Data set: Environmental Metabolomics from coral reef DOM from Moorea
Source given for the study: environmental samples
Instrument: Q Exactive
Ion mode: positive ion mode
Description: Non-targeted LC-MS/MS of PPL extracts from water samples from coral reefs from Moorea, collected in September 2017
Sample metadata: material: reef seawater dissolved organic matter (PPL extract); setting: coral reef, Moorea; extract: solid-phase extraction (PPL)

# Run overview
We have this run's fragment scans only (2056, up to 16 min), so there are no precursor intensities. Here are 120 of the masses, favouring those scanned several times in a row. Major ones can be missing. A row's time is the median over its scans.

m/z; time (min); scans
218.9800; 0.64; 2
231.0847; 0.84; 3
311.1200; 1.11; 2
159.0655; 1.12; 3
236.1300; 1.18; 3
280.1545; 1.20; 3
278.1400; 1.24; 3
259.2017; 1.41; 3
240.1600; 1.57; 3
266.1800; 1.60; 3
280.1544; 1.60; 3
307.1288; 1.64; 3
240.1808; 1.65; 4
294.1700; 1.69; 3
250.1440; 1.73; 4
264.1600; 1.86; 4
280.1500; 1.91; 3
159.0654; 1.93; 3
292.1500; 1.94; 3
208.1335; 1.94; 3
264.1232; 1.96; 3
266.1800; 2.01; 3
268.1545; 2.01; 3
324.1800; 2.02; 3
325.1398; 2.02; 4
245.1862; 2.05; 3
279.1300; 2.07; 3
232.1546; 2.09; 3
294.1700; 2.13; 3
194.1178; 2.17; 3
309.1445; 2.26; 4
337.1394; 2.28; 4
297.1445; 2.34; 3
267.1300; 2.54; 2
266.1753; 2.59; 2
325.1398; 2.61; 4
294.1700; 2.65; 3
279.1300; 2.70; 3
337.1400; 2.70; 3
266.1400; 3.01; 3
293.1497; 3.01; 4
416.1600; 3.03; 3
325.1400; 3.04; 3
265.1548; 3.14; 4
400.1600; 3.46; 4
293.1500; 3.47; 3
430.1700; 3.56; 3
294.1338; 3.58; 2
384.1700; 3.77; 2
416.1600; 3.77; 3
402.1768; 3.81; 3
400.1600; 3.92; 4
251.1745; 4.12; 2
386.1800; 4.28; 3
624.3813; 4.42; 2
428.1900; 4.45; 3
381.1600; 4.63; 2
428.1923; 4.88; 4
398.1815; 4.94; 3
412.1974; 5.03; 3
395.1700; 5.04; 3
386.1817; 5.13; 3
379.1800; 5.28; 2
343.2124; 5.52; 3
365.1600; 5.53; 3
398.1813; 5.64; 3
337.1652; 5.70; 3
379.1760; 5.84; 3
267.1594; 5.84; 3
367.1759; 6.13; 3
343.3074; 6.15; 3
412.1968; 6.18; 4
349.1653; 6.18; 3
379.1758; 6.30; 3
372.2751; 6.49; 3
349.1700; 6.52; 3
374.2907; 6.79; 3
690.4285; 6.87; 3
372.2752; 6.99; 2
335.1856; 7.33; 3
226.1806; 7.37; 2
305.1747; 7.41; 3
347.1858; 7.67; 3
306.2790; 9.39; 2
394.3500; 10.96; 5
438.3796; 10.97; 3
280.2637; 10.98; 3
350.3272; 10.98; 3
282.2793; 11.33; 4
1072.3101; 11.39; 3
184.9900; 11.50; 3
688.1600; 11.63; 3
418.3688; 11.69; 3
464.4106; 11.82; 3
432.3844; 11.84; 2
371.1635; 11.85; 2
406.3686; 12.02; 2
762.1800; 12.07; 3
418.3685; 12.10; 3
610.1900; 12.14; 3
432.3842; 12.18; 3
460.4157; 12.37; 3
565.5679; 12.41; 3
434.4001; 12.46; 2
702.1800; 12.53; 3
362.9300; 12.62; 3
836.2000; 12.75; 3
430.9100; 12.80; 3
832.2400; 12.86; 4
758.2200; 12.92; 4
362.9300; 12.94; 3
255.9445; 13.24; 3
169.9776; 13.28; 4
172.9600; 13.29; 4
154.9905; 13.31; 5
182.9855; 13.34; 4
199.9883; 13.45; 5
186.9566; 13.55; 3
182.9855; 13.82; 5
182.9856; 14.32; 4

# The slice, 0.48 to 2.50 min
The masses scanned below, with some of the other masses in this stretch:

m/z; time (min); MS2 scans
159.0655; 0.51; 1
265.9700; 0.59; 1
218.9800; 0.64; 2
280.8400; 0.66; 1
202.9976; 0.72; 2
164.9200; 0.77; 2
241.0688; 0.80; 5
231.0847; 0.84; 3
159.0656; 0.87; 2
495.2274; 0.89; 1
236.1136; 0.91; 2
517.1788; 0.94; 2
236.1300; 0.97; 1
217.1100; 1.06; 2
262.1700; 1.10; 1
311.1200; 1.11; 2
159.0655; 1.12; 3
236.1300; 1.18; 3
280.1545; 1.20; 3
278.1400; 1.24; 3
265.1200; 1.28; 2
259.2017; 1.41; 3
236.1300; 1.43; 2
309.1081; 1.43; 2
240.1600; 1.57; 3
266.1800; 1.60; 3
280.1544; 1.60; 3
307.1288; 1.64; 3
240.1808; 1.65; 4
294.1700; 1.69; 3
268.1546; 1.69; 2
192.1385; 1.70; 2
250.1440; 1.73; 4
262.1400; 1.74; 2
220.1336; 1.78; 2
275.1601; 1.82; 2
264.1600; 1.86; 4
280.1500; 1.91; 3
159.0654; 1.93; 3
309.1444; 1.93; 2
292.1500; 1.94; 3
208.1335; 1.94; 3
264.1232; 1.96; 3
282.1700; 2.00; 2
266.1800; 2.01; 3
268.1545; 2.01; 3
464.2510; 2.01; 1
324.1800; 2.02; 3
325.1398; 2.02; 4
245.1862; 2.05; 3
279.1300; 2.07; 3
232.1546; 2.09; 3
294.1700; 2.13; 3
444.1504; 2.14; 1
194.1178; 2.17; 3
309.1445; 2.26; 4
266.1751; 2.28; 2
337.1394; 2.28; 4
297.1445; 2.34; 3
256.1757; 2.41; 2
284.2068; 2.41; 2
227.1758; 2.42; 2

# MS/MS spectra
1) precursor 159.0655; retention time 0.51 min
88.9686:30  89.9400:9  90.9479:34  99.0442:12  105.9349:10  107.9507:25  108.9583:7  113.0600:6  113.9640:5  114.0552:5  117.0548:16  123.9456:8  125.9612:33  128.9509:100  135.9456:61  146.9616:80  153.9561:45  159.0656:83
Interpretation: Likely inorganic or metal-containing ion.

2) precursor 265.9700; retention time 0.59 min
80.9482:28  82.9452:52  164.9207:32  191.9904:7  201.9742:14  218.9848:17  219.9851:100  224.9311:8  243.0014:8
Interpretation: Likely inorganic or metal-containing ion.

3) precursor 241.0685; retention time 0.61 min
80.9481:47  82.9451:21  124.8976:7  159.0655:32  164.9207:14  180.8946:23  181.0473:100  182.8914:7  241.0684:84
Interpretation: Likely triacetin, CC(=O)OCC(COC(C)=O)OC(C)=O (C9H14O6, [M+Na]+).
Fragment ions: m/z 159.0655 C7H11O4+; m/z 181.0473 C7H10NaO4+; m/z 241.0684 precursor
Ranked candidates for C9H14O6 [M+Na]+: triacetin, CC(=O)OCC(COC(C)=O)OC(C)=O (84%); other (16%)

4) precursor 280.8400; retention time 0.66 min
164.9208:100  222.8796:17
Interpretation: Likely inorganic or metal-containing ion.

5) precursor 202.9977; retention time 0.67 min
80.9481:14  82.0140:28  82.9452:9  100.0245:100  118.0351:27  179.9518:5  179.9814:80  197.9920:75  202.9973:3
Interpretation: Probably not a sample metabolite as such: magnesium adduct ion, MgC4H7N2O4S+.

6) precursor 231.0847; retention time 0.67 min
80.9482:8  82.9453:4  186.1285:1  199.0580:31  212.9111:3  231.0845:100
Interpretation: Likely formula C8H16O6 ([M+Na]+, ion C8H16NaO6+). This scan alone may not settle the call.
Fragment ions: m/z 199.0580 C7H12NaO5+; m/z 231.0845 precursor

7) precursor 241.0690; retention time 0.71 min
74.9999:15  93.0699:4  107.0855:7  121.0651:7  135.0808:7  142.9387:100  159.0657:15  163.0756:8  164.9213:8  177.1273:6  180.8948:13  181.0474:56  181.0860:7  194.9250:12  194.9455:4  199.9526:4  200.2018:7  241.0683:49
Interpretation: Ion formula C9H14NaO6+; adduct and structure open.

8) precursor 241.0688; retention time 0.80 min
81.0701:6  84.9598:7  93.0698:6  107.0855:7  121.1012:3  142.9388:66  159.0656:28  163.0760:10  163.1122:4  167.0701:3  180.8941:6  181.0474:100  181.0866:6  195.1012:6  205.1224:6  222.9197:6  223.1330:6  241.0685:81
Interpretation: [M+Na]+ of C9H14O6; a weak lead is triacetin, CC(=O)OCC(COC(C)=O)OC(C)=O or something close to it.
Fragment ions: m/z 81.0701 C6H9+; m/z 93.0698 C7H9+; m/z 159.0656 C7H11O4+; m/z 181.0474 C7H10NaO4+; m/z 241.0685 precursor
Ranked candidates for C9H14O6 [M+Na]+: triacetin, CC(=O)OCC(COC(C)=O)OC(C)=O (13%); other (87%)

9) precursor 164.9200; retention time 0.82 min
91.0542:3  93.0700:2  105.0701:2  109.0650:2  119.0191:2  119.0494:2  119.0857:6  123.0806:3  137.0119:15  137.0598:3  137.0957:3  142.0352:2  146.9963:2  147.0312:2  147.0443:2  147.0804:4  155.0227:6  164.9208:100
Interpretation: Unassigned.

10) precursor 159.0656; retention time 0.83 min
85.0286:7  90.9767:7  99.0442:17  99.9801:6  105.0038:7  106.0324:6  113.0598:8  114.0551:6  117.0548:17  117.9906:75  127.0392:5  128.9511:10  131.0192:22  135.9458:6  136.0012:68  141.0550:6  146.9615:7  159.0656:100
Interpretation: Ion formula probably C7H11O4+. Possibly formed in the source. Much of the strong signal is not assigned to this ion.

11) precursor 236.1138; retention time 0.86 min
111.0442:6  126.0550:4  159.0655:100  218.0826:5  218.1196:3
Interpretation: Likely triacetin, CC(=O)OCC(COC(C)=O)OC(C)=O (C9H14O6, [M+NH4]+).
Fragment ions: m/z 111.0442 C6H7O2+; m/z 159.0655 C7H11O4+
Ranked candidates for C9H14O6 [M+NH4]+: triacetin, CC(=O)OCC(COC(C)=O)OC(C)=O (80%); 1,1-diacetyloxypropan-2-yl acetate, CC(=O)OC(C)C(OC(C)=O)OC(C)=O (4%); other (16%)

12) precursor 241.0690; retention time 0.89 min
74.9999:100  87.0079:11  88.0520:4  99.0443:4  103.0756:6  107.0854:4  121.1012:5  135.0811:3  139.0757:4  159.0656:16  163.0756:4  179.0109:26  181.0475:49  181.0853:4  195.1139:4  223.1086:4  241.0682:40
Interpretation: Ion formula C9H14NaO6+; adduct and structure open. This scan alone may not settle the call.

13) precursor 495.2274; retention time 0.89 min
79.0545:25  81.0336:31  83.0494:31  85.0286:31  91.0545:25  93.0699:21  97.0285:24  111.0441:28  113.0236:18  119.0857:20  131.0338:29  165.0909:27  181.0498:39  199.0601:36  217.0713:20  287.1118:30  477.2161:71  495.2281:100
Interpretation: Mass differences fit H2O to 477.2161. By mass alone: 131.0338 C5H7O4+, 119.0857 C9H11+, 113.0236 C5H5O3+, 111.0441 C6H7O2+, 97.0285 C5H5O2+, 93.0699 C7H9+, 91.0545 C7H7+, 85.0286 C4H5O2+, 83.0494 C5H7O+, 81.0336 C5H5O+, 79.0545 C6H7+. Commonly read as 91.0545 (benzyl or tropylium), though other structures fit. Candidate ion formulas, none certain: C23H35N4O6S+, score 0.12; C22H39O10S+, score 0.12.

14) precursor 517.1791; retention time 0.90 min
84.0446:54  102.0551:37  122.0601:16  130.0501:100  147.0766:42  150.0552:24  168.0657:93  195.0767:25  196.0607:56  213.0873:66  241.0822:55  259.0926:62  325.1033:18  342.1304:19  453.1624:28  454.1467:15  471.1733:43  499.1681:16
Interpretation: Ion formula probably C20H29N4O12+.
Fragment ions: m/z 84.0446 C4H6NO+; m/z 102.0551 C4H8NO2+; m/z 122.0601 C7H8NO+; m/z 130.0501 C5H8NO3+; m/z 147.0766 C5H11N2O3+; m/z 150.0552 C8H8NO2+; m/z 168.0657 C8H10NO3+; m/z 195.0767 C9H11N2O3+; m/z 196.0607 C9H10NO4+; m/z 213.0873 C9H13N2O4+; m/z 241.0822 C10H13N2O5+; m/z 259.0926 C10H15N2O6+; m/z 325.1033 C14H17N2O7+; m/z 342.1304 C14H20N3O7+; m/z 453.1624 C19H25N4O9+; m/z 454.1467 C19H24N3O10+; m/z 471.1733 C19H27N4O10+; m/z 499.1681 C20H27N4O11+

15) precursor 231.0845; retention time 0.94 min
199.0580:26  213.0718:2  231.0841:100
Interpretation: Ion formula probably C8H16NaO6+.
Fragment ions: m/z 199.0580 C7H12NaO5+; m/z 231.0841 precursor

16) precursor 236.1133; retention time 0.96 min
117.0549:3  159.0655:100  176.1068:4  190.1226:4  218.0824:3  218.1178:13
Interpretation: Likely triacetin, CC(=O)OCC(COC(C)=O)OC(C)=O (C9H14O6, [M+NH4]+).
Fragment ions: m/z 159.0655 C7H11O4+
Ranked candidates for C9H14O6 [M+NH4]+: triacetin, CC(=O)OCC(COC(C)=O)OC(C)=O (82%); 1,1-diacetyloxypropan-2-yl acetate, CC(=O)OC(C)C(OC(C)=O)OC(C)=O (4%); other (14%)

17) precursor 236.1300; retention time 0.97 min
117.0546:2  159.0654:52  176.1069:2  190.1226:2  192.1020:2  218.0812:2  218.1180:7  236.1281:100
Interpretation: Likely formula C13H17NO3 ([M+H]+, ion C13H18NO3+).

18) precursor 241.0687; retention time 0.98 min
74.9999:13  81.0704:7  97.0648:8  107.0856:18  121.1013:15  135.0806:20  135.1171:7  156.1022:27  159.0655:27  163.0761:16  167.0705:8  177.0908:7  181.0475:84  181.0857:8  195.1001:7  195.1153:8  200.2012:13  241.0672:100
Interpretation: [M+Na]+ of C9H14O6; a weak lead is triacetin, CC(=O)OCC(COC(C)=O)OC(C)=O or something close to it.
Fragment ions: m/z 81.0704 C6H9+; m/z 97.0648 C6H9O+; m/z 159.0655 C7H11O4+; m/z 167.0705 C9H11O3+; m/z 181.0475 C7H10NaO4+; m/z 241.0672 precursor
Ranked candidates for C9H14O6 [M+Na]+: triacetin, CC(=O)OCC(COC(C)=O)OC(C)=O (15%); other (85%)

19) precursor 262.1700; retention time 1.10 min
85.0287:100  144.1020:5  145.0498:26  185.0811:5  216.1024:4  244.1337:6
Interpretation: Not annotated.

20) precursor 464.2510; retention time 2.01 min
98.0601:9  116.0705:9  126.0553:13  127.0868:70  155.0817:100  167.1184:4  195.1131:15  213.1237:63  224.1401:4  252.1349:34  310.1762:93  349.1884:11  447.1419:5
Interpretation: [M+H]+ of C22H33N5O6; probably NCC(=O)N1CCCC1C(=O)N1CCCC1C(=O)N1CCCC1C(=O)N1CCCC1C(=O)O or a near isomer.
Fragment ions: m/z 98.0601 C5H8NO+; m/z 116.0705 C5H10NO2+; m/z 126.0553 C6H8NO2+; m/z 127.0868 C6H11N2O+; m/z 155.0817 C7H11N2O2+; m/z 167.1184 C9H15N2O+; m/z 195.1131 C10H15N2O2+; m/z 213.1237 C10H17N2O3+; m/z 252.1349 C12H18N3O3+; m/z 310.1762 C15H24N3O4+

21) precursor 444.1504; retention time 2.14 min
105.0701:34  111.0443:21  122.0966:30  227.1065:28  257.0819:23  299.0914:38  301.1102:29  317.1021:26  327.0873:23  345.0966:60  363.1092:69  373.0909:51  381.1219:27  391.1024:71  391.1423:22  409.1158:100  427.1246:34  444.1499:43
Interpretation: Ion formula C19H26NO11+; adduct and structure open.
Fragment ions: m/z 105.0701 C8H9+; m/z 111.0443 C6H7O2+; m/z 227.1065 C15H15O2+; m/z 299.0914 C17H15O5+; m/z 317.1021 C17H17O6+; m/z 327.0873 C18H15O6+; m/z 345.0966 C18H17O7+; m/z 391.1024 C19H19O9+; m/z 427.1246 C19H23O11+; m/z 444.1499 precursor

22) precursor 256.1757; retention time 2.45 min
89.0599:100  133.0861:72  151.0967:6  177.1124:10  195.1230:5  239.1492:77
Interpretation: pentaethylene glycol, OCCOCCOCCOCCOCCO; C10H22O6, [M+NH4]+. No standard was run.
Fragment ions: m/z 89.0599 C4H9O2+ (piece *CCOCCO); m/z 133.0861 C6H13O3+ (piece *CCOCCOCCO); m/z 151.0967 C6H15O4+ (piece *OCCOCCOCCO); m/z 177.1124 C8H17O4+ (piece *CCOCCOCCOCCO); m/z 195.1230 C8H19O5+ (piece *OCCOCCOCCOCCO); m/z 239.1492 C10H23O6+
Ranked candidates for C10H22O6 [M+NH4]+: pentaethylene glycol, OCCOCCOCCOCCOCCO (91%); other (9%)

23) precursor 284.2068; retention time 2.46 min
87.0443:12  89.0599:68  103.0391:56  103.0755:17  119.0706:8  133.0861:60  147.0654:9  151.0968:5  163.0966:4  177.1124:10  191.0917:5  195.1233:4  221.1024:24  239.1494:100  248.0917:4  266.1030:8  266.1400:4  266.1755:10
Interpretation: Likely formula C12H26O6 ([M+NH4]+, ion C12H30NO6+).
Fragment ions: m/z 87.0443 C4H7O2+; m/z 89.0599 C4H9O2+; m/z 103.0391 C4H7O3+; m/z 103.0755 C5H11O2+; m/z 119.0706 C5H11O3+; m/z 133.0861 C6H13O3+; m/z 147.0654 C6H11O4+; m/z 151.0968 C6H15O4+; m/z 195.1233 C8H19O5+; m/z 239.1494 C10H23O6+

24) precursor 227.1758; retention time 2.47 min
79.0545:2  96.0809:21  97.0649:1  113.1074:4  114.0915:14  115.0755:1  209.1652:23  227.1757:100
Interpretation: Ion formula C12H23N2O2+; adduct and structure open.
Fragment ions: m/z 79.0545 C6H7+; m/z 96.0809 C6H10N+; m/z 113.1074 C6H13N2+; m/z 114.0915 C6H12NO+; m/z 115.0755 C6H11O2+; m/z 209.1652 C12H21N2O+; m/z 227.1757 precursor

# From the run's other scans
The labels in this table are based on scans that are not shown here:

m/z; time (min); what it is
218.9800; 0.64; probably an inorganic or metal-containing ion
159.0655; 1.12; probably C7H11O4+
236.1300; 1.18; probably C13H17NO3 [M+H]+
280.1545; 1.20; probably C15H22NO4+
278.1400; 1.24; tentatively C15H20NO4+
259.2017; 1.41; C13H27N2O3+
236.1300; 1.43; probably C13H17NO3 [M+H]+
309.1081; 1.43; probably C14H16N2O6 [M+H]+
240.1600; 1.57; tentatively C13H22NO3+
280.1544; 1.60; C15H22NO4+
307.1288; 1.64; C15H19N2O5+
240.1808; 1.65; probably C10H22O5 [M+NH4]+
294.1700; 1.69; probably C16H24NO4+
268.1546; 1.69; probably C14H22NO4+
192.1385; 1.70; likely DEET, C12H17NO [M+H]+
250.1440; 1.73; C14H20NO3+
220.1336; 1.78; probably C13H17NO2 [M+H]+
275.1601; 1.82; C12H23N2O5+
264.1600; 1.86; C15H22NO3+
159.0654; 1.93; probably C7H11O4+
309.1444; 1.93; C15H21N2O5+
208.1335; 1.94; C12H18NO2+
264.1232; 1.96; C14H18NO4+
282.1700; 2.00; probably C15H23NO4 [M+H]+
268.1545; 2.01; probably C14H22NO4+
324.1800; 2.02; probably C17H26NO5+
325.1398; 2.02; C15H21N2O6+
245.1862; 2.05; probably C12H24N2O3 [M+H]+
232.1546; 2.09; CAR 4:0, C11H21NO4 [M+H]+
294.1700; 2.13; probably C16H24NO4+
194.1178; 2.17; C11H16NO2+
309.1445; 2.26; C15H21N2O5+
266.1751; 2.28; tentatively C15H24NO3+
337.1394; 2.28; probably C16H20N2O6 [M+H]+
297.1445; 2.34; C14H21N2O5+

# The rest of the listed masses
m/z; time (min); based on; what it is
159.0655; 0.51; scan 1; probably an inorganic or metal-containing ion
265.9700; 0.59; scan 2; probably an inorganic or metal-containing ion
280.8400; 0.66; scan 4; probably an inorganic or metal-containing ion
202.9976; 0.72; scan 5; probably a magnesium adduct ion
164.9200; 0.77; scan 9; unassigned
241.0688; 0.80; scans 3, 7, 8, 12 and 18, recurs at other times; likely triacetin, C9H14O6 [M+Na]+ (perhaps background, or a peak's tail)
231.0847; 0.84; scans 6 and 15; probably C8H16O6 [M+Na]+
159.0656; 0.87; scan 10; tentatively C7H11O4+ (the spectrum may be mixed)
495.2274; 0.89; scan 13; unassigned
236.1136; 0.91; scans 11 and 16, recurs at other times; likely triacetin, C9H14O6 [M+NH4]+ (perhaps background, or a peak's tail)
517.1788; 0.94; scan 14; tentatively C20H29N4O12+
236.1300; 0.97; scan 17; probably C13H17NO3 [M+H]+
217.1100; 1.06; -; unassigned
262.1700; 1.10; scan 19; unassigned
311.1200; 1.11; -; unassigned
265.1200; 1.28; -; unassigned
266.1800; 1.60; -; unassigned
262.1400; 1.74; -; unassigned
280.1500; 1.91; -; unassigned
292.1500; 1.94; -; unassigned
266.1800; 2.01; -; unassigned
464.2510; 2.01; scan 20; likely NCC(=O)N1CCCC1C(=O)N1CCCC1C(=O)N1CCCC1C(=O)N1CCCC1C(=O)O or an isomer, C22H33N5O6 [M+H]+
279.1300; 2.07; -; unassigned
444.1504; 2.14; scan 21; C19H26NO11+
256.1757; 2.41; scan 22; pentaethylene glycol, C10H22O6 [M+NH4]+, usually a lab contaminant
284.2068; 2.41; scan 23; probably C12H26O6 [M+NH4]+, in a PEG-type series, so probably a contaminant
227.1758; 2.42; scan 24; C12H23N2O2+